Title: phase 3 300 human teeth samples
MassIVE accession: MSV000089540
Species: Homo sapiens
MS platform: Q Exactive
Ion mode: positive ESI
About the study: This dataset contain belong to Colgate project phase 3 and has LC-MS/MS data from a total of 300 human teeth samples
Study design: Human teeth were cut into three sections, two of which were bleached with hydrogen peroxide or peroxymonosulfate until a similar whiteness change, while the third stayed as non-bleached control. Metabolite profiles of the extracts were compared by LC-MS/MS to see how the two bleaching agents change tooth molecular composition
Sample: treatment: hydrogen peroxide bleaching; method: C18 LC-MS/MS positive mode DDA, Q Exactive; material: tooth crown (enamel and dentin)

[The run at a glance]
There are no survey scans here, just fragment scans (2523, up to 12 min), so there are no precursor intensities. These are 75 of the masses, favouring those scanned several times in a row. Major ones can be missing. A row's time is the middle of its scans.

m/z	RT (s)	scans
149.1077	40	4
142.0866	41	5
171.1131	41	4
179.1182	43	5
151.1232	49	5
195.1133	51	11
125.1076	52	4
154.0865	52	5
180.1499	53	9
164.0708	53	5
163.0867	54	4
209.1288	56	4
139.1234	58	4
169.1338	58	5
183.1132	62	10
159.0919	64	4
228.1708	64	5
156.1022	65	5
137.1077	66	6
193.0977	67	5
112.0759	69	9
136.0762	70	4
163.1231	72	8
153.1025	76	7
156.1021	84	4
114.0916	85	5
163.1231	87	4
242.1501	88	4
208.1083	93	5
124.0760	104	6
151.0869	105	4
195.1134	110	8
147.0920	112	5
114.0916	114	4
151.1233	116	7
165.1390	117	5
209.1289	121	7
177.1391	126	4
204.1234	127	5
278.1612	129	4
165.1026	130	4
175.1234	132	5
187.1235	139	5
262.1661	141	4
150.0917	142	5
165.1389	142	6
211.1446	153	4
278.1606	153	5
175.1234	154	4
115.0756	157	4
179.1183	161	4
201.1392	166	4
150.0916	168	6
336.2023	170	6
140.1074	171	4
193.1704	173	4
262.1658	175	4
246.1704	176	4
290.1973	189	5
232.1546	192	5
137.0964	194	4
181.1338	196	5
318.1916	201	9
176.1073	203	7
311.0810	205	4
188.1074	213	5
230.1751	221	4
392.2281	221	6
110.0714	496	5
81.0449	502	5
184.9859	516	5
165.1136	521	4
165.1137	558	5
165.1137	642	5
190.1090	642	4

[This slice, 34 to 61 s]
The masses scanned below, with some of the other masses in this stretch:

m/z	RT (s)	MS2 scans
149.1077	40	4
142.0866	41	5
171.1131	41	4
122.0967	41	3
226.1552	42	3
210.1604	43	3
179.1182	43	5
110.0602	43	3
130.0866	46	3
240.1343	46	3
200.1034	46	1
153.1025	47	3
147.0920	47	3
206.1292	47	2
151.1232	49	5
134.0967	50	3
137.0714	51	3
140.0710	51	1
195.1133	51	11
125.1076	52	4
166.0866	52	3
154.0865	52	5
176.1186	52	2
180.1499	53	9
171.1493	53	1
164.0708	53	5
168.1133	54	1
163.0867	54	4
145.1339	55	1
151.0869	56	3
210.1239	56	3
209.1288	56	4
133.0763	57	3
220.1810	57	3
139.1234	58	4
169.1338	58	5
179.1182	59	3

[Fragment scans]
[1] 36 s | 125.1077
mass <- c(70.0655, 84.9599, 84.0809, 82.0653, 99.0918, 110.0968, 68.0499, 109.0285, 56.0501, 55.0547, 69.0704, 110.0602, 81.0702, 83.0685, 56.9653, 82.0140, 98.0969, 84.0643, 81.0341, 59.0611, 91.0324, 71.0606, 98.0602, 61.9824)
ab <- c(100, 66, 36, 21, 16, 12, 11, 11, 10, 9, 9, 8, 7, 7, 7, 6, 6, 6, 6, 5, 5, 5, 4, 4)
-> Ion formula C7H13N2+; adduct and structure open. (p = 0.92).
Peak formulas, by exact mass:
55.0547 C4H7+ (loss of C3H6N2)
56.0501 C3H6N+ (loss of C4H7N)
59.0611 C2H7N2+ (loss of C5H6)
68.0499 C4H6N+ (loss of C3H7N)
69.0704 C5H9+ (loss of C2H4N2)
70.0655 C4H8N+ (loss of C3H5N)
71.0606 C3H7N2+ (loss of C4H6)
81.0702 C6H9+ (loss of CH4N2)
82.0653 C5H8N+ (loss of C2H5N)
84.0809 C5H10N+ (loss of C2H3N)
98.0969 C6H12N+ (loss of HCN)
99.0918 C5H11N2+ (loss of C2H2)

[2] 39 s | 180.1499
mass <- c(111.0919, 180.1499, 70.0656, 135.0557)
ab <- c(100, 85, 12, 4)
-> Ion formula C10H18N3+; adduct and structure open. (p = 0.99).
Peak formulas, by exact mass:
70.0656 C4H8N+
111.0919 C6H11N2+ (loss of C4H7N)
180.1499 C10H18N3+ (precursor)

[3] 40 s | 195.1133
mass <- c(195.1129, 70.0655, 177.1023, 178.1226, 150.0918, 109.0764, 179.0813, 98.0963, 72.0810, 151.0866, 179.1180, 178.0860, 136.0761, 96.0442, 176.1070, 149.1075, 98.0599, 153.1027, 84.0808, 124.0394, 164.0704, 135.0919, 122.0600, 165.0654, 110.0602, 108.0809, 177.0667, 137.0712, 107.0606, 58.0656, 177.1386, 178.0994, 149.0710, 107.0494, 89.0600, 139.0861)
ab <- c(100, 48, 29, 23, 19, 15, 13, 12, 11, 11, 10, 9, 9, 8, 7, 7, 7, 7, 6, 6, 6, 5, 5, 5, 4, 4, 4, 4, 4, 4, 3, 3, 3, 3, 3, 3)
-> Ion formula C10H15N2O2+; adduct and structure open. (p = 0.91).
Ranked candidates for C10H14N2O2 [M+H]+:
O=C1C2CCCN2C(=O)C2CCCN12, p=0.07
Laccarin, CC(O)=C1C(O)=NC2C1=NCCC2C, p=0.06
none of these, p=0.87
Peak formulas, by exact mass:
58.0656 C3H8N+
70.0655 C4H8N+
72.0810 C4H10N+
84.0808 C5H10N+
96.0442 C5H6NO+ (loss of C5H9NO)
98.0599 C5H8NO+ (loss of C5H7NO)
98.0963 C6H12N+ (loss of C4H3NO2)
107.0494 C7H7O+ (loss of C3H8N2O)
107.0606 C6H7N2+ (loss of C4H8O2)
108.0809 C7H10N+ (loss of C3H5NO2)
109.0764 C6H9N2+ (loss of C4H6O2)
110.0602 C6H8NO+ (loss of C4H7NO)
122.0600 C7H8NO+ (loss of C3H7NO)
124.0394 C6H6NO2+ (loss of C4H9N)
135.0919 C8H11N2+ (loss of C2H4O2)
136.0761 C8H10NO+ (loss of C2H5NO)
137.0712 C7H9N2O+ (loss of C3H6O)
139.0861 C7H11N2O+ (loss of C3H4O)
149.0710 C8H9N2O+ (loss of C2H6O)
149.1075 C9H13N2+ (loss of CH2O2)
150.0918 C9H12NO+ (loss of CH3NO)
151.0866 C8H11N2O+ (loss of C2H4O)
153.1027 C8H13N2O+ (loss of C2H2O)
164.0704 C9H10NO2+ (loss of CH5N)
165.0654 C8H9N2O2+ (loss of C2H6)
177.1023 C10H13N2O+ (loss of H2O)
178.0860 C10H12NO2+ (loss of NH3)
179.0813 C9H11N2O2+ (loss of CH4)
195.1129 C10H15N2O2+ (precursor)

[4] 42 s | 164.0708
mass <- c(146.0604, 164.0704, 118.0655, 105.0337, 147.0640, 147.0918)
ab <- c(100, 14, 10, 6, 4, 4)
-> Ion formula C9H10NO2+; adduct and structure open. (p = 1.00).
Peak formulas, by exact mass:
105.0337 C7H5O+ (loss of C2H5NO)
118.0655 C8H8N+ (loss of CH2O2)
146.0604 C9H8NO+ (loss of H2O)
164.0704 C9H10NO2+ (precursor)

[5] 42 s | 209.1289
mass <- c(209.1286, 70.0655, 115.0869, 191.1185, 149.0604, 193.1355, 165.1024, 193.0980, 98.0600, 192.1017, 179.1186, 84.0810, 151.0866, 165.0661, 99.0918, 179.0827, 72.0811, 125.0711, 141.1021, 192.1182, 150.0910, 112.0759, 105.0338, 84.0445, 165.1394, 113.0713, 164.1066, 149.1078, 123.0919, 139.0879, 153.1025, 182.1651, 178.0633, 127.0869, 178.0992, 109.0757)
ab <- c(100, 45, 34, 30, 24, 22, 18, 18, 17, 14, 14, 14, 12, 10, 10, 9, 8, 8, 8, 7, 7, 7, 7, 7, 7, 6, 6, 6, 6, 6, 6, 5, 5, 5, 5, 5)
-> Ion formula probably C11H17N2O2+. (p = 0.52).
Peak formulas, by exact mass:
70.0655 C4H8N+
72.0811 C4H10N+
84.0445 C4H6NO+
84.0810 C5H10N+
98.0600 C5H8NO+
99.0918 C5H11N2+
105.0338 C7H5O+
109.0757 C6H9N2+
112.0759 C6H10NO+ (loss of C5H7NO)
113.0713 C5H9N2O+ (loss of C6H8O)
115.0869 C5H11N2O+ (loss of C6H6O)
123.0919 C7H11N2+ (loss of C4H6O2)
125.0711 C6H9N2O+ (loss of C5H8O)
127.0869 C6H11N2O+ (loss of C5H6O)
139.0879 C7H11N2O+ (loss of C4H6O)
141.1021 C7H13N2O+ (loss of C4H4O)
149.0604 C9H9O2+ (loss of C2H8N2)
149.1078 C9H13N2+ (loss of C2H4O2)
150.0910 C9H12NO+ (loss of C2H5NO)
151.0866 C8H11N2O+ (loss of C3H6O)
153.1025 C8H13N2O+ (loss of C3H4O)
164.1066 C10H14NO+ (loss of CH3NO)
165.0661 C8H9N2O2+ (loss of C3H8)
165.1024 C9H13N2O+ (loss of C2H4O)
165.1394 C10H17N2+ (loss of CO2)
179.0827 C9H11N2O2+ (loss of C2H6)
179.1186 C10H15N2O+ (loss of CH2O)
191.1185 C11H15N2O+ (loss of H2O)
192.1017 C11H14NO2+ (loss of NH3)
193.0980 C10H13N2O2+ (loss of CH4)
209.1286 C11H17N2O2+ (precursor)

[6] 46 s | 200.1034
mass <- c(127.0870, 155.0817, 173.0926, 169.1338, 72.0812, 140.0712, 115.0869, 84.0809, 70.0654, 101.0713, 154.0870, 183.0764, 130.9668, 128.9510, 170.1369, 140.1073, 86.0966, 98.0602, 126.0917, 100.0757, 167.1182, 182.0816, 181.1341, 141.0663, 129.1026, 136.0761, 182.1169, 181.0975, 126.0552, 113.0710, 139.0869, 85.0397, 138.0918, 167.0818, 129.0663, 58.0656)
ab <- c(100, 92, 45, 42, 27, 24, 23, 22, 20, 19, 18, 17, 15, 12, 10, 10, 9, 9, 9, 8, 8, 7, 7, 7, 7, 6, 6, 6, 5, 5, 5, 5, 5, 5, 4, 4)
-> C8H14N3O3+; most likely C8H13N3O3 as [M+H]+. No structure assigned. (p = 0.81).
Peak formulas, by exact mass:
58.0656 C3H8N+
70.0654 C4H8N+
72.0812 C4H10N+
84.0809 C5H10N+
85.0397 C3H5N2O+
86.0966 C5H12N+
98.0602 C5H8NO+
100.0757 C5H10NO+
101.0713 C4H9N2O+ (loss of C4H5NO2)
113.0710 C5H9N2O+ (loss of C3H5NO2)
115.0869 C5H11N2O+ (loss of C3H3NO2)
126.0552 C6H8NO2+ (loss of C2H6N2O)
126.0917 C7H12NO+ (loss of CH2N2O2)
127.0870 C6H11N2O+ (loss of C2H3NO2)
129.0663 C5H9N2O2+ (loss of C3H5NO)
129.1026 C6H13N2O+ (loss of C2HNO2)
139.0869 C7H11N2O+ (loss of CH3NO2)
140.0712 C7H10NO2+ (loss of CH4N2O)
141.0663 C6H9N2O2+ (loss of C2H5NO)
155.0817 C7H11N2O2+ (loss of CH3NO)
173.0926 C7H13N2O3+ (loss of HCN)
183.0764 C8H11N2O3+ (loss of NH3)

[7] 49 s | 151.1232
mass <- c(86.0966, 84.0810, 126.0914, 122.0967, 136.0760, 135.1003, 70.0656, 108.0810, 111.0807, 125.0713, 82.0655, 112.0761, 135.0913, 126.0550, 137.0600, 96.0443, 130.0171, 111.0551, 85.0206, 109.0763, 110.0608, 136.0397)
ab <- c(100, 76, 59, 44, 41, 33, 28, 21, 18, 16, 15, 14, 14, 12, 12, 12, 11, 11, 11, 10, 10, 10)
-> Ion formula C9H15N2+; adduct and structure open. (p = 0.97).
Peak formulas, by exact mass:
70.0656 C4H8N+ (loss of C5H7N)
82.0655 C5H8N+ (loss of C4H7N)
84.0810 C5H10N+ (loss of C4H5N)
86.0966 C5H12N+ (loss of C4H3N)
108.0810 C7H10N+ (loss of C2H5N)
109.0763 C6H9N2+ (loss of C3H6)
122.0967 C8H12N+ (loss of CH3N)
135.0913 C8H11N2+ (loss of CH4)

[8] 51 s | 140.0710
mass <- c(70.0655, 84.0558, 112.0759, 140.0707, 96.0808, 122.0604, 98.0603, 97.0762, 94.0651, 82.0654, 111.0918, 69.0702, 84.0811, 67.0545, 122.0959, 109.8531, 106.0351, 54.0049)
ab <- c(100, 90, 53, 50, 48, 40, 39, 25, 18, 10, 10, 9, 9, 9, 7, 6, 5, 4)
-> Ion formula C7H10NO2+; adduct and structure open. (p = 0.99).
Peak formulas, by exact mass:
67.0545 C5H7+ (loss of C2H3NO2)
69.0702 C5H9+ (loss of C2HNO2)
70.0655 C4H8N+ (loss of C3H2O2)
82.0654 C5H8N+ (loss of C2H2O2)
84.0811 C5H10N+ (loss of C2O2)
94.0651 C6H8N+ (loss of CH2O2)
96.0808 C6H10N+ (loss of CO2)
98.0603 C5H8NO+ (loss of C2H2O)
112.0759 C6H10NO+ (loss of CO)
122.0604 C7H8NO+ (loss of H2O)
140.0707 C7H10NO2+ (precursor)

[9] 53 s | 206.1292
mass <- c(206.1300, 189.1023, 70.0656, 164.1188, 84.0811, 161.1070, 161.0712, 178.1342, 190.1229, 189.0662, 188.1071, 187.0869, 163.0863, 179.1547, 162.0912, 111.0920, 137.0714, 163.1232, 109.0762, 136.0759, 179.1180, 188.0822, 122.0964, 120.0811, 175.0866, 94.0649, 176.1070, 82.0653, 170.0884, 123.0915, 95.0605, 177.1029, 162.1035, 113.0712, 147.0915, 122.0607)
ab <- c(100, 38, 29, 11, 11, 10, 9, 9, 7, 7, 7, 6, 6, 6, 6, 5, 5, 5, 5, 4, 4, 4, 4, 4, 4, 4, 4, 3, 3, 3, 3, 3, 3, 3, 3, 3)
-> Ion formula probably C11H16N3O+. (p = 0.75).
Peak formulas, by exact mass:
70.0656 C4H8N+
82.0653 C5H8N+
84.0811 C5H10N+
94.0649 C6H8N+
95.0605 C5H7N2+
109.0762 C6H9N2+ (loss of C5H7NO)
111.0920 C6H11N2+ (loss of C5H5NO)
113.0712 C5H9N2O+ (loss of C6H7N)
120.0811 C8H10N+ (loss of C3H6N2O)
122.0607 C7H8NO+ (loss of C4H8N2)
122.0964 C8H12N+ (loss of C3H4N2O)
123.0915 C7H11N2+ (loss of C4H5NO)
136.0759 C8H10NO+ (loss of C3H6N2)
137.0714 C7H9N2O+ (loss of C4H7N)
147.0915 C9H11N2+ (loss of C2H5NO)
161.0712 C9H9N2O+ (loss of C2H7N)
161.1070 C10H13N2+ (loss of CH3NO)
162.0912 C10H12NO+ (loss of CH4N2)
162.1035 C9H12N3+ (loss of C2H4O)
163.0863 C9H11N2O+ (loss of C2H5N)
163.1232 C10H15N2+ (loss of HNCO)
164.1188 C9H14N3+ (loss of C2H2O)
175.0866 C10H11N2O+ (loss of CH5N)
177.1029 C10H13N2O+ (loss of CH3N)
178.1342 C10H16N3+ (loss of CO)
179.1180 C10H15N2O+ (loss of HCN)
189.1023 C11H13N2O+ (loss of NH3)
206.1300 C11H16N3O+ (precursor)

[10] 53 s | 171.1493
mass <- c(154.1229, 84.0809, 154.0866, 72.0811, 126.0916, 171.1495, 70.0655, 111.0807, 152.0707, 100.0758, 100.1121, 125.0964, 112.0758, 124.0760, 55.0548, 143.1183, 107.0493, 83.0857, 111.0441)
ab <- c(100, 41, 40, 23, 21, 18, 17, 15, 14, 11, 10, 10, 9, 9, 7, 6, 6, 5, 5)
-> C9H19N2O+; most likely C9H18N2O as [M+H]+. No structure assigned. (p = 0.97).
Peak formulas, by exact mass:
55.0548 C4H7+
70.0655 C4H8N+
72.0811 C4H10N+ (loss of C5H9NO)
83.0857 C6H11+ (loss of C3H8N2O)
84.0809 C5H10N+ (loss of C4H9NO)
100.0758 C5H10NO+ (loss of C4H9N)
100.1121 C6H14N+ (loss of C3H5NO)
111.0807 C7H11O+ (loss of C2H8N2)
112.0758 C6H10NO+ (loss of C3H9N)
125.0964 C8H13O+ (loss of CH6N2)
126.0916 C7H12NO+ (loss of C2H7N)
143.1183 C7H15N2O+ (loss of C2H4)
154.1229 C9H16NO+ (loss of NH3)
171.1495 C9H19N2O+ (precursor)

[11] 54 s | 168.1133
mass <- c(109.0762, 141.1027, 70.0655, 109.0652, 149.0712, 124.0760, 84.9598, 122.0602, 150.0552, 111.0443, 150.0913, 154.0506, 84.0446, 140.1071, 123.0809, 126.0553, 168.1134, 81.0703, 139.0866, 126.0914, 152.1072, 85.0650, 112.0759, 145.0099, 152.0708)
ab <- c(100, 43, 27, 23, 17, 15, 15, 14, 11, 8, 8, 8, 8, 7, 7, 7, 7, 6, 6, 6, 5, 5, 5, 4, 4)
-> Ion formula C8H14N3O+; adduct and structure open. (p = 1.00).
Peak formulas, by exact mass:
70.0655 C4H8N+ (loss of C4H6N2O)
81.0703 C6H9+ (loss of C2H5N3O)
84.0446 C4H6NO+ (loss of C4H8N2)
85.0650 C5H9O+ (loss of C3H5N3)
109.0652 C7H9O+ (loss of CH5N3)
109.0762 C6H9N2+ (loss of C2H5NO)
112.0759 C6H10NO+ (loss of C2H4N2)
122.0602 C7H8NO+ (loss of CH6N2)
124.0760 C7H10NO+ (loss of CH4N2)
126.0914 C7H12NO+ (loss of CH2N2)
139.0866 C7H11N2O+ (loss of CH3N)
141.1027 C7H13N2O+ (loss of HCN)
168.1134 C8H14N3O+ (precursor)

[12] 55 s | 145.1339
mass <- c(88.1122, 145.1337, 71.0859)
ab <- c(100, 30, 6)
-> C7H17N2O+; most likely C7H16N2O as [M+H]+. No structure assigned. (p = 0.99). Class: Carboxylic acids and derivatives.
Peak formulas, by exact mass:
71.0859 C5H11+ (loss of C2H6N2O)
88.1122 C5H14N+ (loss of C2H3NO)
145.1337 C7H17N2O+ (precursor)

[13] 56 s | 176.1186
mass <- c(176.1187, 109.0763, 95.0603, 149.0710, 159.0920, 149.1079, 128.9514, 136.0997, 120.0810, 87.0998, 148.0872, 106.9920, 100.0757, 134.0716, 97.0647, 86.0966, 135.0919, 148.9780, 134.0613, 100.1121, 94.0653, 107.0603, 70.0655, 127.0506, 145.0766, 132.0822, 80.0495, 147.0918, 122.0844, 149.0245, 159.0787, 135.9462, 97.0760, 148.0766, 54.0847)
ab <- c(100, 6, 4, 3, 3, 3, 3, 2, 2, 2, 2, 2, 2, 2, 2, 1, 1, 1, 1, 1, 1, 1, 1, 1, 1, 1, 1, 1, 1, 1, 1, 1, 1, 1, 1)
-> Ion formula C10H14N3+; adduct and structure open. (p = 0.96).
Peak formulas, by exact mass:
70.0655 C4H8N+
80.0495 C5H6N+ (loss of C5H8N2)
94.0653 C6H8N+ (loss of C4H6N2)
95.0603 C5H7N2+ (loss of C5H7N)
97.0760 C5H9N2+ (loss of C5H5N)
107.0603 C6H7N2+ (loss of C4H7N)
109.0763 C6H9N2+ (loss of C4H5N)
120.0810 C8H10N+ (loss of C2H4N2)
122.0844 C7H10N2+•
134.0716 C7H8N3+ (loss of C3H6)
135.0919 C8H11N2+ (loss of C2H3N)
136.0997 C8H12N2+•
145.0766 C9H9N2+ (loss of CH5N)
147.0918 C9H11N2+ (loss of CH3N)
148.0872 C8H10N3+ (loss of C2H4)
149.1079 C9H13N2+ (loss of HCN)
159.0920 C10H11N2+ (loss of NH3)
176.1187 C10H14N3+ (precursor)

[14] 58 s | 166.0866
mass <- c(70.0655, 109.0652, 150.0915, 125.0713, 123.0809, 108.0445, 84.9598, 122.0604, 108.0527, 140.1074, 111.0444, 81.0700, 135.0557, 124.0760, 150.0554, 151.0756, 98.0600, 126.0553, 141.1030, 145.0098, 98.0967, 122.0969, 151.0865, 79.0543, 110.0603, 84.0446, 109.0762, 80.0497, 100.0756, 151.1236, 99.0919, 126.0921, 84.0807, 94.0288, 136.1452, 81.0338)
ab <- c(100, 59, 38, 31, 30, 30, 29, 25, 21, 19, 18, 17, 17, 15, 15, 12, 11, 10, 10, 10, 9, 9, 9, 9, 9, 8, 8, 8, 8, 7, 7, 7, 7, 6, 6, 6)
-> Ion formula C9H12NO2+; adduct and structure open. (p = 0.99).
Peak formulas, by exact mass:
70.0655 C4H8N+ (loss of C5H4O2)
79.0543 C6H7+ (loss of C3H5NO2)
80.0497 C5H6N+ (loss of C4H6O2)
81.0338 C5H5O+ (loss of C4H7NO)
81.0700 C6H9+ (loss of C3H3NO2)
84.0446 C4H6NO+ (loss of C5H6O)
84.0807 C5H10N+ (loss of C4H2O2)
94.0288 C5H4NO+ (loss of C4H8O)
98.0600 C5H8NO+ (loss of C4H4O)
100.0756 C5H10NO+ (loss of C4H2O)
108.0445 C6H6NO+ (loss of C3H6O)
109.0652 C7H9O+ (loss of C2H3NO)
110.0603 C6H8NO+ (loss of C3H4O)
111.0444 C6H7O2+ (loss of C3H5N)
122.0604 C7H8NO+ (loss of C2H4O)
122.0969 C8H12N+ (loss of CO2)
123.0809 C8H11O+ (loss of HNCO)
124.0760 C7H10NO+ (loss of C2H2O)
126.0553 C6H8NO2+ (loss of C3H4)
150.0554 C8H8NO2+ (loss of CH4)

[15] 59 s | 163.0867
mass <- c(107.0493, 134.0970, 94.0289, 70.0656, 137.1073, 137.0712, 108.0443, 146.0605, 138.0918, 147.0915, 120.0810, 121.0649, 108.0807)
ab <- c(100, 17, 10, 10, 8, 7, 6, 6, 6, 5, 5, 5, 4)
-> Ion formula C9H11N2O+; adduct and structure open. (p = 0.94).
Peak formulas, by exact mass:
70.0656 C4H8N+ (loss of C5H3NO)
94.0289 C5H4NO+ (loss of C4H7N)
107.0493 C7H7O+ (loss of C2H4N2)
108.0443 C6H6NO+ (loss of C3H5N)
108.0807 C7H10N+ (loss of C2HNO)
120.0810 C8H10N+ (loss of HNCO)
121.0649 C8H9O+ (loss of CH2N2)
137.0712 C7H9N2O+ (loss of C2H2)
146.0605 C9H8NO+ (loss of NH3)

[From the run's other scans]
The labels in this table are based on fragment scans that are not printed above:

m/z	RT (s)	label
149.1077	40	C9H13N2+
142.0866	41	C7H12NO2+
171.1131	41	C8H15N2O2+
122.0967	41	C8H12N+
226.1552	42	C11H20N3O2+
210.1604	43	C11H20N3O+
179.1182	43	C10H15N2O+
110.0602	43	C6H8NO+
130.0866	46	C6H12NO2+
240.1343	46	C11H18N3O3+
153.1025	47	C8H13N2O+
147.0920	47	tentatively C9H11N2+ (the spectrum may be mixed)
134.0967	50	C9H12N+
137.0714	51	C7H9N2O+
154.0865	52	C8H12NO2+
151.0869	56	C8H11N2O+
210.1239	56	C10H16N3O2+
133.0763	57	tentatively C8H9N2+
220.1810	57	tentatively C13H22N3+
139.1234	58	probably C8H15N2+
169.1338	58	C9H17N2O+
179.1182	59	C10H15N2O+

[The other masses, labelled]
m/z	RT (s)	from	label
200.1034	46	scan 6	probably C8H13N3O3 [M+H]+
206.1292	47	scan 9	tentatively C11H16N3O+
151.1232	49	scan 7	C9H15N2+
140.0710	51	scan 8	C7H10NO2+
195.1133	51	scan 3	C10H15N2O2+
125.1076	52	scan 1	C7H13N2+
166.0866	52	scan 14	C9H12NO2+
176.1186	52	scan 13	C10H14N3+
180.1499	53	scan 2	C10H18N3+
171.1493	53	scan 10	probably C9H18N2O [M+H]+
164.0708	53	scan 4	C9H10NO2+
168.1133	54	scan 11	C8H14N3O+
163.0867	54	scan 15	C9H11N2O+
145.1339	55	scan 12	probably C7H16N2O [M+H]+
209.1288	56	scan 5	tentatively C11H17N2O2+